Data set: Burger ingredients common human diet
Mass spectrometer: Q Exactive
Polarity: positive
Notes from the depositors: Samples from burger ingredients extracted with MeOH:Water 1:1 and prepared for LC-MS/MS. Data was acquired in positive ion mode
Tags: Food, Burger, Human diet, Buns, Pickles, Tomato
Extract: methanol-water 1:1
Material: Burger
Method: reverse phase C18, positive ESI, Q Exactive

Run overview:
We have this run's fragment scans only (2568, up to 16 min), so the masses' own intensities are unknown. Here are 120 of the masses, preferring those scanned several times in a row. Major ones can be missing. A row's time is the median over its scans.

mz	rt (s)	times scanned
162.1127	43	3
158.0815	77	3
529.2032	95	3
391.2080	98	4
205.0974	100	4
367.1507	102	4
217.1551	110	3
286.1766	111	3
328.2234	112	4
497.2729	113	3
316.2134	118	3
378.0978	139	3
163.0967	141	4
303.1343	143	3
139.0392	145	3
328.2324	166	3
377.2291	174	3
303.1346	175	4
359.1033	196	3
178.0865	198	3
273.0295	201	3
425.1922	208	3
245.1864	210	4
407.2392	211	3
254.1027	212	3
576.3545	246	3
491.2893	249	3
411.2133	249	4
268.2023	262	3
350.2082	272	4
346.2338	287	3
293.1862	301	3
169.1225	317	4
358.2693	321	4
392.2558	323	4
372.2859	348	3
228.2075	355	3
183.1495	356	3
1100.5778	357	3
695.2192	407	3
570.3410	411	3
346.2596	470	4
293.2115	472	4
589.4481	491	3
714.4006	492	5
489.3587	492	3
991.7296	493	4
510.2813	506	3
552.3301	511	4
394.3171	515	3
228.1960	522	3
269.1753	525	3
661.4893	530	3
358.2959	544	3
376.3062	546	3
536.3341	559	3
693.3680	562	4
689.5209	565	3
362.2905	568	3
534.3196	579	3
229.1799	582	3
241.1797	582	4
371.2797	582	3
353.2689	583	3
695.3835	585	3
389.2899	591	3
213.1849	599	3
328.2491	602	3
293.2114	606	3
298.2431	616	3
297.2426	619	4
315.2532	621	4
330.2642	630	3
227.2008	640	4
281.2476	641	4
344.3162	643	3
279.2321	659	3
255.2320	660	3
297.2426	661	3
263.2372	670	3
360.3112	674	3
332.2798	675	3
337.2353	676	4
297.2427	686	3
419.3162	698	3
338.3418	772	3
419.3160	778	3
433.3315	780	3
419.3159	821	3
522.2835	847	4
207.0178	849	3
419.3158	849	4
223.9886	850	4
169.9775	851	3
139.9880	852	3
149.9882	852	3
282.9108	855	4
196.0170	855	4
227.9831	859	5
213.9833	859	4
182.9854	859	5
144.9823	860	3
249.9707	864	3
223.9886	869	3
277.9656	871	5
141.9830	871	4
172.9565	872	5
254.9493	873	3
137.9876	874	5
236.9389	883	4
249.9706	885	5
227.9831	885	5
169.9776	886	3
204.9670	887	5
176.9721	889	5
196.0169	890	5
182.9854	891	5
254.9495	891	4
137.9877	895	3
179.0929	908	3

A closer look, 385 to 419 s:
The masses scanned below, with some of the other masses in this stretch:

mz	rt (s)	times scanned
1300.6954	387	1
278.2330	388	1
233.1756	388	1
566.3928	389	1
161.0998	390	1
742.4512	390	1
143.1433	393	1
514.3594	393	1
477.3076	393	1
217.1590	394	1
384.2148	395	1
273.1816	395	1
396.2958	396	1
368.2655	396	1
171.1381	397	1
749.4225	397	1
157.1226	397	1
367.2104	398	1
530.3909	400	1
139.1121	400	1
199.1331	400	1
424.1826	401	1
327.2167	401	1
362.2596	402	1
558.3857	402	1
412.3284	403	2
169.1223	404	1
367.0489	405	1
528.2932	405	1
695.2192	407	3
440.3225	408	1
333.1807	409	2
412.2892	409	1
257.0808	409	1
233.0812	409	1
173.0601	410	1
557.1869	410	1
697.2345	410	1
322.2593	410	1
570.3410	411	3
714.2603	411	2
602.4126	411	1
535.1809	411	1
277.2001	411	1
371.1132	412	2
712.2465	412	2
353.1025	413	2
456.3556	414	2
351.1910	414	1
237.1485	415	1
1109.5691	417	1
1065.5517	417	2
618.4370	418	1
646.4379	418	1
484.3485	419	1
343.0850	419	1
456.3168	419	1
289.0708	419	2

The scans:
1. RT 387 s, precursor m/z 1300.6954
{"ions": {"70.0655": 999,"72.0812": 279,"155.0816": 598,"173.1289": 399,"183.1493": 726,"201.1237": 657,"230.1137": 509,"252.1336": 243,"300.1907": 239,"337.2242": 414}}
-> Ion formula probably C64H94N13O16+. (p = 0.59).
Peak assignments: 70.0655 C4H8N+; 72.0812 C4H10N+; 155.0816 C7H11N2O2+; 173.1289 C8H17N2O2+; 183.1493 C10H19N2O+; 201.1237 C9H17N2O3+; 230.1137 C9H16N3O4+; 337.2242 C17H29N4O3+

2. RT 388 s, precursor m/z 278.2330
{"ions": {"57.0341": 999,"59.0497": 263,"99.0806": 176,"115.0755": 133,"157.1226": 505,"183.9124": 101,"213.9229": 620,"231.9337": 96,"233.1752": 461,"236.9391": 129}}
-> Neutral losses: C2H7N to 233.1752. Fragments with one fitting formula: 59.0497 C3H7O+, 57.0341 C3H5O+. No formula scored well. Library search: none.

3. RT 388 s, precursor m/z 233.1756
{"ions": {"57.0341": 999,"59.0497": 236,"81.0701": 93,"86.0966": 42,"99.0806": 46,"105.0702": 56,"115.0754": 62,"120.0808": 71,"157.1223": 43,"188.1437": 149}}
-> Ion formula C12H25O4+; adduct and structure open. (p = 0.98).
Peak assignments: 57.0341 C3H5O+; 59.0497 C3H7O+; 81.0701 C6H9+; 99.0806 C6H11O+; 105.0702 C8H9+; 115.0754 C6H11O2+; 157.1223 C9H17O2+ loss of C3H8O2
Possible structures (probability): C=CCOCC(C)OCC(C)OCC(C)O as [M+H]+, p=0.05; Tetrapropylene glycol, CC(O)COC(C)COC(C)COC(C)CO as [M+H-H2O]+, p=0.05; not listed, p=0.90

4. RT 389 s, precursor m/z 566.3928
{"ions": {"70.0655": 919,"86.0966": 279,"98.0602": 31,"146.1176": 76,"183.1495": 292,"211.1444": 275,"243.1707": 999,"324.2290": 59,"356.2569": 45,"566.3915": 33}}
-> Fragments with one fitting formula: 146.1176 C7H16NO2+, 86.0966 C5H12N+, 70.0655 C4H8N+. No formula scored well. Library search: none.

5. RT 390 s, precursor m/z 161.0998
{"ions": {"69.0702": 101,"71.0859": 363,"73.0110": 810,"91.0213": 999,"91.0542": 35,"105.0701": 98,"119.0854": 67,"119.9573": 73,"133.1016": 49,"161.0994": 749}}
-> C8H17OS+; most likely C8H16OS as [M+H]+. No structure assigned. (p = 0.88).
Peak assignments: 69.0702 C5H9+ loss of C3H8OS; 71.0859 C5H11+ loss of C3H6OS; 73.0110 C3H5S+ loss of C5H12O; 91.0213 C3H7OS+ loss of C5H10; 161.0994 precursor
Possible structures for C8H16OS [M+H]+ (probability): 2-Methyl-4-propyl-1,3-oxathiane, CCCC1CCOC(C)S1, p=0.22; 2-(pentoxymethyl)thiirane, CCCCCOCC1CS1, p=0.08; not listed, p=0.70

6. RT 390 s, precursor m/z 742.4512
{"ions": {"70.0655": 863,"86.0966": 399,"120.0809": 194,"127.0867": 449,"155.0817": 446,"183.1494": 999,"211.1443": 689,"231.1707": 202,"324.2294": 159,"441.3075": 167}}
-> C38H60N7O8+; most likely C38H59N7O8 as [M+H]+. No structure assigned. (p = 0.99).
Peak assignments: 70.0655 C4H8N+; 86.0966 C5H12N+; 120.0809 C8H10N+; 127.0867 C6H11N2O+; 155.0817 C7H11N2O2+; 183.1494 C10H19N2O+; 211.1443 C11H19N2O2+; 231.1707 C11H23N2O3+; 324.2294 C17H30N3O3+; 441.3075 C22H41N4O5+
Possible structures for C38H59N7O8 [M+H]+ (probability): CCC(C)C(NC(=O)C(NC(=O)C1CCCN1C(=O)C(Cc1ccccc1)NC(=O)C1CCCN1C(=O)CN)C(C)CC)C(=O)NC(C(=O)O)C(C)C, p=0.48; CCC(C)C(NC(=O)C1CCCN1C(=O)C(Cc1ccccc1)NC(=O)C1CCCN1C(=O)CN)C(=O)NC(CC(C)C)C(=O)NC(C(=O)O)C(C)C, p=0.12; not listed, p=0.40

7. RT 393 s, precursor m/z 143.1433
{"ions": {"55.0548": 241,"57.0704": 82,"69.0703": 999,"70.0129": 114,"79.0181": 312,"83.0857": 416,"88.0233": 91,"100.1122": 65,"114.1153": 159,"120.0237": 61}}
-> C9H19O+; most likely C9H18O as [M+H]+. No structure assigned. (p = 0.94).
Peak assignments: 55.0548 C4H7+ loss of C5H12O; 57.0704 C4H9+ loss of C5H10O; 69.0703 C5H9+ loss of C4H10O; 83.0857 C6H11+ loss of C3H8O
Possible structures for C9H18O [M+H]+ (probability): 3,3,5-Trimethylcyclohexanol, CC1CC(O)CC(C)(C)C1, p=0.36; 2-cyclohexylpropan-2-ol, CC(C)(O)C1CCCCC1, p=0.04; 4-isopropylcyclohexanol, CC(C)C1CCC(O)CC1, p=0.04; not listed, p=0.56

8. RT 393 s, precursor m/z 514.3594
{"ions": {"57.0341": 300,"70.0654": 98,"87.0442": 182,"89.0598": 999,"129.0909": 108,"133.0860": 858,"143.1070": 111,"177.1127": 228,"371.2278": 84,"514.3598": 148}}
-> C24H52NO10+; most likely C24H48O10 as [M+NH4]+. No structure assigned. (p = 0.86).
Peak assignments: 57.0341 C3H5O+; 87.0442 C4H7O2+; 89.0598 C4H9O2+; 129.0909 C7H13O2+; 133.0860 C6H13O3+; 143.1070 C8H15O2+; 177.1127 C8H17O4+; 371.2278 C16H35O9+; 514.3598 precursor

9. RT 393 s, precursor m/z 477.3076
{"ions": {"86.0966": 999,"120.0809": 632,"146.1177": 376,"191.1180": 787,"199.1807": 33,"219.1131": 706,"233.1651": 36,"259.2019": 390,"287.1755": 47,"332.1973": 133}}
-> C25H41N4O5+; most likely C25H40N4O5 as [M+H]+. No structure assigned. (p = 0.99). Class: Polypeptides.
Peak assignments: 86.0966 C5H12N+; 120.0809 C8H10N+; 146.1177 C7H16NO2+; 191.1180 C11H15N2O+; 219.1131 C12H15N2O2+; 259.2019 C13H27N2O3+; 287.1755 C17H23N2O2+; 332.1973 C18H26N3O3+
Possible structures for C25H40N4O5 [M+H]+ (probability): COC(=O)C(CC(C)C)NC(=O)C(CC(C)C)NC(=O)C(Cc1ccccc1)NC(=O)C(C)N (in silico), p=0.20; not listed, p=0.80

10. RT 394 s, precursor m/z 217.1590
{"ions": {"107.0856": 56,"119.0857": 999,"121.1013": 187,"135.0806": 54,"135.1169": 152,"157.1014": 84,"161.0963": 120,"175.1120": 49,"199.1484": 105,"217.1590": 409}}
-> Ion formula C15H21O+; adduct and structure open. (p = 1.00). Class: Prenol lipids.
Peak assignments: 107.0856 C8H11+; 119.0857 C9H11+ loss of C6H10O; 121.1013 C9H13+ loss of C6H8O; 135.0806 C9H11O+ loss of C6H10; 135.1169 C10H15+ loss of C5H6O; 157.1014 C12H13+ loss of C3H8O; 161.0963 C11H13O+ loss of C4H8; 175.1120 C12H15O+ loss of C3H6; 199.1484 C15H19+ loss of H2O; 217.1590 precursor

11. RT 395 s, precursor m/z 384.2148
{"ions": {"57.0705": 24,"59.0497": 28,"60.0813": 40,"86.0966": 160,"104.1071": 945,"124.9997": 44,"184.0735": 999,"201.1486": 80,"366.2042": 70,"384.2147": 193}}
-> Tentatively the lipid LPC 8:0 (C16H34NO7P, [M+H]+). (p = 0.62).
Peak assignments: 86.0966 C5H12N+; 104.1071 C5H14NO+; 124.9997 C2H6O4P+; 184.0735 C5H15NO4P+; 201.1486 C11H21O3+; 366.2042 C16H33NO6P+ loss of H2O; 384.2147 precursor

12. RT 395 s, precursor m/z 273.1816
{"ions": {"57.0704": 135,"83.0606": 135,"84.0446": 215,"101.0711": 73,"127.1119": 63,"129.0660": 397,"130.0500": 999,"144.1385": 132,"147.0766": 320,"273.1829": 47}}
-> C13H24N2O4, [M+H]+, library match (level 2). SMILES CCCCCCCC(=O)NC(CCC(N)=O)C(=O)O.
Peak assignments: 57.0704 C4H9+ from *CCCC; 83.0606 C4H7N2+; 84.0446 C4H6NO+; 101.0711 C4H9N2O+; 127.1119 C8H15O+ from *C(=O)CCCCCCC; 129.0660 C5H9N2O2+; 130.0500 C5H8NO3+ from *C(CCC(N)=O)C(=O)O; 144.1385 C8H18NO+ from *NC(=O)CCCCCCC; 147.0766 C5H11N2O3+ from *NC(CCC(N)=O)C(=O)O; 273.1829 precursor

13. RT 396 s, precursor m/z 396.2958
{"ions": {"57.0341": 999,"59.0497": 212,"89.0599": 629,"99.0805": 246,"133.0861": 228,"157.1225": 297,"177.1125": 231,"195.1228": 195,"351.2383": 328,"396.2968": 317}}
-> Neutral losses: C2H7N to 351.2383. Formula candidates: C19H42NO7+, score 0.71. If C19H42NO7+: assigned product ions: 351.2383 C17H35O7+, 195.1228 C8H19O5+, 177.1125 C8H17O4+, 157.1225 C9H17O2+, 133.0861 C6H13O3+, 99.0805 C6H11O+, 89.0599 C4H9O2+, 59.0497 C3H7O+, 57.0341 C3H5O+. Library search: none.

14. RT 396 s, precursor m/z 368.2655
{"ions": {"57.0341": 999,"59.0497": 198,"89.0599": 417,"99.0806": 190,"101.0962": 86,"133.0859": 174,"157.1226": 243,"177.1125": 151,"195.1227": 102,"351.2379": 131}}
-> C17H38NO7+; most likely C17H34O7 as [M+NH4]+. No structure assigned. (p = 0.96). Class: Organooxygen compounds.
Peak assignments: 57.0341 C3H5O+; 59.0497 C3H7O+; 89.0599 C4H9O2+; 99.0806 C6H11O+; 101.0962 C6H13O+; 133.0859 C6H13O3+; 157.1226 C9H17O2+; 177.1125 C8H17O4+; 195.1227 C8H19O5+; 351.2379 C17H35O7+ loss of NH3
Possible structures for C17H34O7 [M+NH4]+ (probability): C=CCOCC(C)OCC(C)OCCOCCOCCOCCO (in silico), p=0.18; not listed, p=0.82

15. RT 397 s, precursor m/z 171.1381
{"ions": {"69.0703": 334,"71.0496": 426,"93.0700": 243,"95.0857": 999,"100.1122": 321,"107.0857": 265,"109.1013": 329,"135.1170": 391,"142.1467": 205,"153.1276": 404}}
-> Ion formula C10H19O2+; adduct and structure open. Possibly formed in the source. (p = 1.00).
Peak assignments: 69.0703 C5H9+; 71.0496 C4H7O+; 93.0700 C7H9+; 95.0857 C7H11+ loss of C3H8O2; 107.0857 C8H11+; 109.1013 C8H13+ loss of C2H6O2; 135.1170 C10H15+ loss of 2 H2O; 153.1276 C10H17O+ loss of H2O

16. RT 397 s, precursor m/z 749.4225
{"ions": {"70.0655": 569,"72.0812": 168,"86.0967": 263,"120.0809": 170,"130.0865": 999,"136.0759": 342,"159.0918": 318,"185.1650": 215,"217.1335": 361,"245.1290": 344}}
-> Fragments with one fitting formula: 159.0918 C10H11N2+, 136.0759 C8H10NO+, 130.0865 C6H12NO2+, 120.0809 C8H10N+, 86.0967 C5H12N+, 72.0812 C4H10N+, 70.0655 C4H8N+. Formula candidates: C39H61N2O12+, score 0.18. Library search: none.

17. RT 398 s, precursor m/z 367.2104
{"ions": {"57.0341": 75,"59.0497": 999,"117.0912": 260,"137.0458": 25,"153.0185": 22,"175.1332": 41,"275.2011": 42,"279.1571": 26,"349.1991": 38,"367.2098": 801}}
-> C18H32NaO6+; most likely C18H32O6 as [M+Na]+. No structure assigned. (p = 0.80).
Peak assignments: 57.0341 C3H5O+; 59.0497 C3H7O+; 117.0912 C6H13O2+; 175.1332 C9H19O3+; 275.2011 C18H27O2+; 367.2098 precursor

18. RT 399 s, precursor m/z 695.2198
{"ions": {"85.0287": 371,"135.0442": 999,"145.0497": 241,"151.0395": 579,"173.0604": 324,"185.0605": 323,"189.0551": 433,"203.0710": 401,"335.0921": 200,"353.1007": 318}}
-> Fragments with one fitting formula: 145.0497 C6H9O4+, 85.0287 C4H5O2+. No formula scored well. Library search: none.

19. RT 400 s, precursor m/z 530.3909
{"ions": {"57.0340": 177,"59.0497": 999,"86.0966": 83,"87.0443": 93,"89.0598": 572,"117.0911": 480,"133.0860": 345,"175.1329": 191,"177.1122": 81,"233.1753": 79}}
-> C25H56NO10+; most likely C25H52O10 as [M+NH4]+. No structure assigned. (p = 0.74).
Peak assignments: 57.0340 C3H5O+; 59.0497 C3H7O+; 87.0443 C4H7O2+; 89.0598 C4H9O2+; 117.0911 C6H13O2+; 133.0860 C6H13O3+; 175.1329 C9H19O3+; 177.1122 C8H17O4+; 233.1753 C12H25O4+

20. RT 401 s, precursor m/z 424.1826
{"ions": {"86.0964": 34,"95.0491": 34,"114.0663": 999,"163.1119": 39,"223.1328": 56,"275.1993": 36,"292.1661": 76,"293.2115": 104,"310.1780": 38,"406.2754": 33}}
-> Fragments with one fitting formula: 114.0663 C4H8N3O+. Formula candidates: C18H26N5O7+, score 0.14. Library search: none.

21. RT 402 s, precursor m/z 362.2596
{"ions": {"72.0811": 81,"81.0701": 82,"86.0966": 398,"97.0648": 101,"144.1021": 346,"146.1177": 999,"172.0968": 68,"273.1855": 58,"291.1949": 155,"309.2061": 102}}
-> Fragments with one fitting formula: 146.1177 C7H16NO2+, 144.1021 C7H14NO2+, 97.0648 C6H9O+, 86.0966 C5H12N+, 81.0701 C6H9+, 72.0811 C4H10N+. No formula scored well. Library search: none.

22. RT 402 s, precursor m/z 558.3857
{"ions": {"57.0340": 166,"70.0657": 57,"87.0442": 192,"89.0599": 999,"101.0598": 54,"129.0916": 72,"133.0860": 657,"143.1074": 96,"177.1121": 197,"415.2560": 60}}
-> Formula candidates: C26H56NO11+, score 0.59. If C26H56NO11+: peaks explained: 177.1121 C8H17O4+, 143.1074 C8H15O2+, 133.0860 C6H13O3+, 129.0916 C7H13O2+, 101.0598 C5H9O2+, 89.0599 C4H9O2+, 87.0442 C4H7O2+, 57.0340 C3H5O+. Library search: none.

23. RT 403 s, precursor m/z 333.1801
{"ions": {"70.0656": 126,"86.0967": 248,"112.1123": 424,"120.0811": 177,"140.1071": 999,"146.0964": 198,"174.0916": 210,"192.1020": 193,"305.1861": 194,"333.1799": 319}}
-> C18H25N2O4+; most likely C18H24N2O4 as [M+H]+. No structure assigned. (p = 0.74).
Peak assignments: 70.0656 C4H8N+; 86.0967 C5H12N+; 112.1123 C7H14N+; 120.0811 C8H10N+; 140.1071 C8H14NO+; 146.0964 C10H12N+; 174.0916 C11H12NO+; 192.1020 C11H14NO2+; 305.1861 C17H25N2O3+ loss of CO; 333.1799 precursor

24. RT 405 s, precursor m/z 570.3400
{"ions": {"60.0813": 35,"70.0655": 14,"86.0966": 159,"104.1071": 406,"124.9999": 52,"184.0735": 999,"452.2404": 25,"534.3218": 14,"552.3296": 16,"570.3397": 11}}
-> Tentatively the lipid LPC 18:1;O3 (C26H52NO10P, [M+H]+). (p = 0.95).
Peak assignments: 86.0966 C5H12N+; 104.1071 C5H14NO+; 124.9999 C2H6O4P+; 184.0735 C5H15NO4P+; 570.3397 precursor

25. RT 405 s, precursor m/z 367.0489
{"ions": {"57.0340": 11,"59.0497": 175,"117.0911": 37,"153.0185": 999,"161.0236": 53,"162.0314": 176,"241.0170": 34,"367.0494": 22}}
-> Formula candidates: C16H15O8S+, score 0.88. If right, neutral C16H14O8S, [M+H]+. If C16H15O8S+: fragment formulas: 161.0236 C9H5O3+, 153.0185 C7H5O4+, 59.0497 C3H7O+. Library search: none.

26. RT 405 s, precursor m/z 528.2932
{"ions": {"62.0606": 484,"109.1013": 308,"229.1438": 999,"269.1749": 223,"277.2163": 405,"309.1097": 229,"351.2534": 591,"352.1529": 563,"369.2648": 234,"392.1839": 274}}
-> Ion formula probably C23H47NO10P+. (p = 0.65).
Peak assignments: 62.0606 C2H8NO+; 109.1013 C8H13+; 229.1438 C12H21O4+; 269.1749 C15H25O4+; 277.2163 C18H29O2+; 309.1097 C12H22O7P+; 351.2534 C21H35O4+; 352.1529 C14H27NO7P+; 369.2648 C21H37O5+

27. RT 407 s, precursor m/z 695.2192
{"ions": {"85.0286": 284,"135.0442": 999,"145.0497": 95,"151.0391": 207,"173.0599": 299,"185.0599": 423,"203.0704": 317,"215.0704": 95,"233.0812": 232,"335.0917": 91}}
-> C32H39O17+; most likely C32H38O17 as [M+H]+. No structure assigned. (p = 0.97).
Peak assignments: 85.0286 C4H5O2+; 135.0442 C8H7O2+; 145.0497 C6H9O4+; 151.0391 C8H7O3+; 173.0599 C11H9O2+; 185.0599 C12H9O2+; 203.0704 C12H11O3+; 215.0704 C13H11O3+; 233.0812 C13H13O4+; 335.0917 C20H15O5+
Possible structures for C32H38O17 [M+H]+ (probability): Neocuscutoside C, OCC1OC(OCC2OC(Oc3cc4c(cc3C3OCC5C(c6ccc7c(c6)OCO7)OCC35)OCO4)C(O)C(O)C2O)C(O)C(O)C1O, p=0.20; Sesaminol glucosyl-(1->2)-glucoside, OCC1OC(OC2C(Oc3cc4c(cc3C3OCC5C(c6ccc7c(c6)OCO7)OCC35)OCO4)OC(CO)C(O)C2O)C(O)C(O)C1O, p=0.16; OCC1OC(OC2C(CO)OC(Oc3cc4c(cc3C3OCC5C(c6ccc7c(c6)OCO7)OCC35)OCO4)C(O)C2O)C(O)C(O)C1O, p=0.07; OCC1OC(OC2C(O)C(CO)OC(Oc3cc4c(cc3C3OCC5C(c6ccc7c(c6)OCO7)OCC35)OCO4)C2O)C(O)C(O)C1O, p=0.04; not listed, p=0.53

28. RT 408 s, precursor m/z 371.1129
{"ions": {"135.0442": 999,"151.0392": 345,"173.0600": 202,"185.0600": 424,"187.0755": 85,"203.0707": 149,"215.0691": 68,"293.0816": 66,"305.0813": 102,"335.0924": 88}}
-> Tentatively Oc1c(C2OCC3C(c4ccc5c(c4)OCO5)OCC23)ccc2c1OCO2 or a related isomer (C20H18O7, [M+H]+). (p = 0.51).
Peak assignments: 135.0442 C8H7O2+; 151.0392 C8H7O3+; 173.0600 C11H9O2+; 185.0600 C12H9O2+; 187.0755 C12H11O2+; 203.0707 C12H11O3+; 293.0816 C18H13O4+ loss of C2H6O3; 305.0813 C19H13O4+; 335.0924 C20H15O5+ loss of 2 H2O

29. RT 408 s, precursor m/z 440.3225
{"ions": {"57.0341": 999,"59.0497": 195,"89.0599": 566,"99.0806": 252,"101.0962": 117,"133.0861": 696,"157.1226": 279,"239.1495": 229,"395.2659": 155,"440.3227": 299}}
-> Neutral losses: C2H7N to 395.2659. Formula candidates: C21H46NO8+, score 0.62. If C21H46NO8+: assigned product ions: 395.2659 C19H39O8+, 239.1495 C10H23O6+, 157.1226 C9H17O2+, 133.0861 C6H13O3+, 101.0962 C6H13O+, 99.0806 C6H11O+, 89.0599 C4H9O2+, 59.0497 C3H7O+, 57.0341 C3H5O+. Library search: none.

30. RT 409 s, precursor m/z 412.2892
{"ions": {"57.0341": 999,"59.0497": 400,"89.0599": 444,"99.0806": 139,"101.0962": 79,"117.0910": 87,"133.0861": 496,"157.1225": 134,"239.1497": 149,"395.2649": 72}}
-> Fragments with one fitting formula: 157.1225 C9H17O2+, 133.0861 C6H13O3+, 117.0910 C6H13O2+, 101.0962 C6H13O+, 99.0806 C6H11O+, 89.0599 C4H9O2+, 59.0497 C3H7O+, 57.0341 C3H5O+. Formula candidates: C19H42NO8+, score 0.34. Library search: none.

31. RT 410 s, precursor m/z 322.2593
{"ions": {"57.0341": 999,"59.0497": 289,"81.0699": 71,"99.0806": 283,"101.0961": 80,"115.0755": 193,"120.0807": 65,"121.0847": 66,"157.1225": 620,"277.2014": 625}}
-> Neutral losses: C2H7N to 277.2014. Formula candidates: C16H36NO5+, score 0.76. If C16H36NO5+: peaks explained: 277.2014 C14H29O5+, 157.1225 C9H17O2+, 115.0755 C6H11O2+, 101.0961 C6H13O+, 99.0806 C6H11O+, 81.0699 C6H9+, 59.0497 C3H7O+, 57.0341 C3H5O+. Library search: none.

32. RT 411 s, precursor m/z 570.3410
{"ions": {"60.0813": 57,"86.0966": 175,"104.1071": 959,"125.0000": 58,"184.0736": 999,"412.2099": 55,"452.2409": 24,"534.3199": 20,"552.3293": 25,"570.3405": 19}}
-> Tentatively the lipid LPC 18:1;O3 (C26H52NO10P, [M+H]+). (p = 0.95).
Peak assignments: 60.0813 C3H10N+; 86.0966 C5H12N+; 104.1071 C5H14NO+; 125.0000 C2H6O4P+; 184.0736 C5H15NO4P+; 412.2099 C17H35NO8P+; 570.3405 precursor

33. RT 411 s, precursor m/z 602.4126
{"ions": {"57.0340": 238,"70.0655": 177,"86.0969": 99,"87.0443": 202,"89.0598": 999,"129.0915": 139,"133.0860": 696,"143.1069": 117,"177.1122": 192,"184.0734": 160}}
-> Fragments with one fitting formula: 143.1069 C8H15O2+, 133.0860 C6H13O3+, 129.0915 C7H13O2+, 89.0598 C4H9O2+, 87.0443 C4H7O2+, 86.0969 C5H12N+, 70.0655 C4H8N+, 57.0340 C3H5O+. Formula candidates: C28H60NO12+, score 0.20. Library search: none.

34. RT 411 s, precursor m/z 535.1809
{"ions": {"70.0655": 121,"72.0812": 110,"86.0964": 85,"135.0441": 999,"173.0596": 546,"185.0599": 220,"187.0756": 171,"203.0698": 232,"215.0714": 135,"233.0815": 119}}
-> Formula candidates: C18H35N2O14S+, score 0.55. If C18H35N2O14S+: assigned ions: 233.0815 C13H13O4+, 215.0714 C13H11O3+, 203.0698 C12H11O3+, 187.0756 C12H11O2+, 173.0596 C11H9O2+, 135.0441 C8H7O2+, 86.0964 C5H12N+, 72.0812 C4H10N+, 70.0655 C4H8N+. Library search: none.

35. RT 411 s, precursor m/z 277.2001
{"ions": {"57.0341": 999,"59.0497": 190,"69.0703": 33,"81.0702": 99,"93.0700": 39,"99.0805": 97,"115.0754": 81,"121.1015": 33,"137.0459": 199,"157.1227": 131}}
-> Ion formula probably C14H29O5+. (p = 0.64).
Peak assignments: 57.0341 C3H5O+; 59.0497 C3H7O+; 81.0702 C6H9+; 99.0805 C6H11O+; 115.0754 C6H11O2+; 157.1227 C9H17O2+
Possible structures for C14H28O5 [M+H]+ (probability): C=CCOCC(C)OCC(C)OCC(C)OCCO (in silico), p=0.12; not listed, p=0.88

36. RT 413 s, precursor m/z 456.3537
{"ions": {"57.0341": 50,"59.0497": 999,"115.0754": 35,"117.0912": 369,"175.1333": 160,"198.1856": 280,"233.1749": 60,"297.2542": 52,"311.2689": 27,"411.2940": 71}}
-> Ion formula probably C22H50NO8+. (p = 0.88). Class: Organooxygen compounds.
Peak assignments: 57.0341 C3H5O+; 59.0497 C3H7O+; 117.0912 C6H13O2+; 175.1333 C9H19O3+; 198.1856 C12H24NO+; 233.1749 C12H25O4+; 411.2940 C20H43O8+ loss of C2H7N

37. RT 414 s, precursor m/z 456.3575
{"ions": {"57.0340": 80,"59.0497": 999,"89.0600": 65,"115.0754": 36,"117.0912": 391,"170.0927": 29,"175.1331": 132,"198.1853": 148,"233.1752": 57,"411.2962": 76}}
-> Fragments with one fitting formula: 117.0912 C6H13O2+, 89.0600 C4H9O2+, 59.0497 C3H7O+, 57.0340 C3H5O+. No formula scored well. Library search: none.

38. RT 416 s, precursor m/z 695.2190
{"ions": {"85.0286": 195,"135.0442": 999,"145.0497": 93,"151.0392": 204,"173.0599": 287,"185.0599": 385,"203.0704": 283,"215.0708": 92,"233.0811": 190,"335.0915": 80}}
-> C32H39O17+; most likely C32H38O17 as [M+H]+. No structure assigned. (p = 0.97). Class: Lignan glycosides.
Peak assignments: 85.0286 C4H5O2+; 135.0442 C8H7O2+; 145.0497 C6H9O4+; 151.0392 C8H7O3+; 173.0599 C11H9O2+; 185.0599 C12H9O2+; 203.0704 C12H11O3+; 215.0708 C13H11O3+; 233.0811 C13H13O4+; 335.0915 C20H15O5+
Possible structures for C32H38O17 [M+H]+ (probability): Neocuscutoside C, OCC1OC(OCC2OC(Oc3cc4c(cc3C3OCC5C(c6ccc7c(c6)OCO7)OCC35)OCO4)C(O)C(O)C2O)C(O)C(O)C1O, p=0.20; Sesaminol glucosyl-(1->2)-glucoside, OCC1OC(OC2C(Oc3cc4c(cc3C3OCC5C(c6ccc7c(c6)OCO7)OCC35)OCO4)OC(CO)C(O)C2O)C(O)C(O)C1O, p=0.16; OCC1OC(OC2C(CO)OC(Oc3cc4c(cc3C3OCC5C(c6ccc7c(c6)OCO7)OCC35)OCO4)C(O)C2O)C(O)C(O)C1O, p=0.07; OCC1OC(OC2C(O)C(CO)OC(Oc3cc4c(cc3C3OCC5C(c6ccc7c(c6)OCO7)OCC35)OCO4)C2O)C(O)C(O)C1O, p=0.04; not listed, p=0.53

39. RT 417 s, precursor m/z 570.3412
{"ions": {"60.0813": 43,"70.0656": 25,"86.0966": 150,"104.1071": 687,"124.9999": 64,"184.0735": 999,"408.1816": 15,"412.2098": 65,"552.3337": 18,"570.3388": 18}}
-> Tentatively the lipid LPC 18:1;O3 (C26H52NO10P, [M+H]+). (p = 0.95).
Peak assignments: 60.0813 C3H10N+; 86.0966 C5H12N+; 104.1071 C5H14NO+; 124.9999 C2H6O4P+; 184.0735 C5H15NO4P+; 412.2098 C17H35NO8P+; 570.3388 precursor

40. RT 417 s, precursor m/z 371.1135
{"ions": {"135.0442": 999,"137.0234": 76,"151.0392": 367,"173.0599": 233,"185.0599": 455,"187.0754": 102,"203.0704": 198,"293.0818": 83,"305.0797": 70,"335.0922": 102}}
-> Tentatively Oc1c(C2OCC3C(c4ccc5c(c4)OCO5)OCC23)ccc2c1OCO2 or a related isomer (C20H18O7, [M+H]+). (p = 0.51). Class: Furanoid lignans.
Peak assignments: 135.0442 C8H7O2+; 137.0234 C7H5O3+; 151.0392 C8H7O3+; 173.0599 C11H9O2+; 185.0599 C12H9O2+; 187.0754 C12H11O2+; 203.0704 C12H11O3+; 293.0818 C18H13O4+ loss of C2H6O3; 335.0922 C20H15O5+ loss of 2 H2O

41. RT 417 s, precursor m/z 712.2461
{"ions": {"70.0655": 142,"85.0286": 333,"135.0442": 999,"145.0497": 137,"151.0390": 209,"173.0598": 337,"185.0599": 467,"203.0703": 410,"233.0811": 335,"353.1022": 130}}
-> C32H42NO17+; most likely C32H38O17 as [M+NH4]+. No structure assigned. (p = 0.99). Class: Lignan glycosides.
Peak assignments: 85.0286 C4H5O2+; 135.0442 C8H7O2+; 145.0497 C6H9O4+; 151.0390 C8H7O3+; 173.0598 C11H9O2+; 185.0599 C12H9O2+; 203.0703 C12H11O3+; 233.0811 C13H13O4+; 353.1022 C20H17O6+
Possible structures for C32H38O17 [M+NH4]+ (probability): Sesaminol glucosyl-(1->2)-glucoside, OCC1OC(OC2C(Oc3cc4c(cc3C3OCC5C(c6ccc7c(c6)OCO7)OCC35)OCO4)OC(CO)C(O)C2O)C(O)C(O)C1O, p=0.15; OCC1OC(OC2C(CO)OC(Oc3cc4c(cc3C3OCC5C(c6ccc7c(c6)OCO7)OCC35)OCO4)C(O)C2O)C(O)C(O)C1O, p=0.14; OCC1OC(OC2C(O)C(CO)OC(Oc3cc4c(cc3C3OCC5C(c6ccc7c(c6)OCO7)OCC35)OCO4)C2O)C(O)C(O)C1O, p=0.11; Neocuscutoside C, OCC1OC(OCC2OC(Oc3cc4c(cc3C3OCC5C(c6ccc7c(c6)OCO7)OCC35)OCO4)C(O)C(O)C2O)C(O)C(O)C1O, p=0.05; not listed, p=0.55

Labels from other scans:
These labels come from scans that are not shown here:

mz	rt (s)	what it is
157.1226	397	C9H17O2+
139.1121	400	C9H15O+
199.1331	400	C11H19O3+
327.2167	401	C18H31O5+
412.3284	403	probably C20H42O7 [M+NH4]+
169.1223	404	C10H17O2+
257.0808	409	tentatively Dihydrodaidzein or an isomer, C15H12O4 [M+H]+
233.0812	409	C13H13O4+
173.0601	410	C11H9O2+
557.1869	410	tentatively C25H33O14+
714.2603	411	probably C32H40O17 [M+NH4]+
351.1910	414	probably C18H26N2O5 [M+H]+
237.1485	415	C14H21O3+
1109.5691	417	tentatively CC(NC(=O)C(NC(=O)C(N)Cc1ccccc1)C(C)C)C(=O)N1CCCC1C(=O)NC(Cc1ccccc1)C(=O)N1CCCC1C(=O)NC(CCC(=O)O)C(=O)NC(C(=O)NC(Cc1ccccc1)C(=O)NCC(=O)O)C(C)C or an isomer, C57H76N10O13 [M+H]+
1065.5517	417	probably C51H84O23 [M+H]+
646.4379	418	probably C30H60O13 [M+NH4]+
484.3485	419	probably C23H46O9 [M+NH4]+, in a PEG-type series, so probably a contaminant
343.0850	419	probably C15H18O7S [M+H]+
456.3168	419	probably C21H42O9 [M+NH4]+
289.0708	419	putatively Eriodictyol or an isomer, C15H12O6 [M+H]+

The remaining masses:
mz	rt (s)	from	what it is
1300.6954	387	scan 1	tentatively C64H94N13O16+
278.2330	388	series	probably a PEG-type polymer or detergent, one of a series 44.026 Da apart in neutral mass
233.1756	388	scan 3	C12H25O4+
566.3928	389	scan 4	unassigned
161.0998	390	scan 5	probably C8H16OS [M+H]+
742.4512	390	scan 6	probably C38H59N7O8 [M+H]+
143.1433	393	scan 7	probably C9H18O [M+H]+
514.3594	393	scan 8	probably C24H48O10 [M+NH4]+
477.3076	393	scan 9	probably C25H40N4O5 [M+H]+
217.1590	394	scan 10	C15H21O+
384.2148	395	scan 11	tentatively LPC 8:0, C16H34NO7P [M+H]+
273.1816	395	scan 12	putatively CCCCCCCC(=O)NC(CCC(N)=O)C(=O)O, C13H24N2O4 [M+H]+
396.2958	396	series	probably a PEG-type polymer or detergent, one of a series 44.026 Da apart in neutral mass
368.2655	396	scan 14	probably C17H34O7 [M+NH4]+
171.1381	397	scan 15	C10H19O2+
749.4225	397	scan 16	unassigned
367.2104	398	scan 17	probably C18H32O6 [M+Na]+
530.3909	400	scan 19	probably C25H52O10 [M+NH4]+
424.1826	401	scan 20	unassigned
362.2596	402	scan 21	unassigned
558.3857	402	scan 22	unassigned
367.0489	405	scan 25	unassigned
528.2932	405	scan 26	tentatively C23H47NO10P+
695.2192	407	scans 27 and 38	probably C32H38O17 [M+H]+
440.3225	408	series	probably a PEG-type polymer or detergent, one of a series 44.026 Da apart in neutral mass
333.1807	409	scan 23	probably C18H24N2O4 [M+H]+
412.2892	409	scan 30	unassigned
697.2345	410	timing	probably [M+H]+ of the molecule that gives 714.2603 (C32H40O17)
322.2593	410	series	probably a PEG-type polymer or detergent, one of a series 44.026 Da apart in neutral mass
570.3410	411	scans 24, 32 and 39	tentatively LPC 18:1;O3, C26H52NO10P [M+H]+
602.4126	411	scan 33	unassigned
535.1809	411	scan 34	unassigned
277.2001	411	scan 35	tentatively C14H29O5+
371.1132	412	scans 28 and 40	tentatively Oc1c(C2OCC3C(c4ccc5c(c4)OCO5)OCC23)ccc2c1OCO2 or an isomer, C20H18O7 [M+H]+
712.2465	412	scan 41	probably C32H38O17 [M+NH4]+
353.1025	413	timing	probably [M+H-H2O]+ of the molecule that gives 371.1132 (C20H18O7)
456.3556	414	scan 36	tentatively C22H50NO8+
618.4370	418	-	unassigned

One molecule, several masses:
- At 411 s, 2 masses probably come from one molecule, C32H40O17: 714.2603 [M+NH4]+ and 697.2345 [M+H]+.
- At 412 s, 2 masses probably come from one molecule, tentatively Oc1c(C2OCC3C(c4ccc5c(c4)OCO5)OCC23)ccc2c1OCO2 or an isomer (C20H18O7): 371.1132 [M+H]+ and 353.1025 [M+H-H2O]+.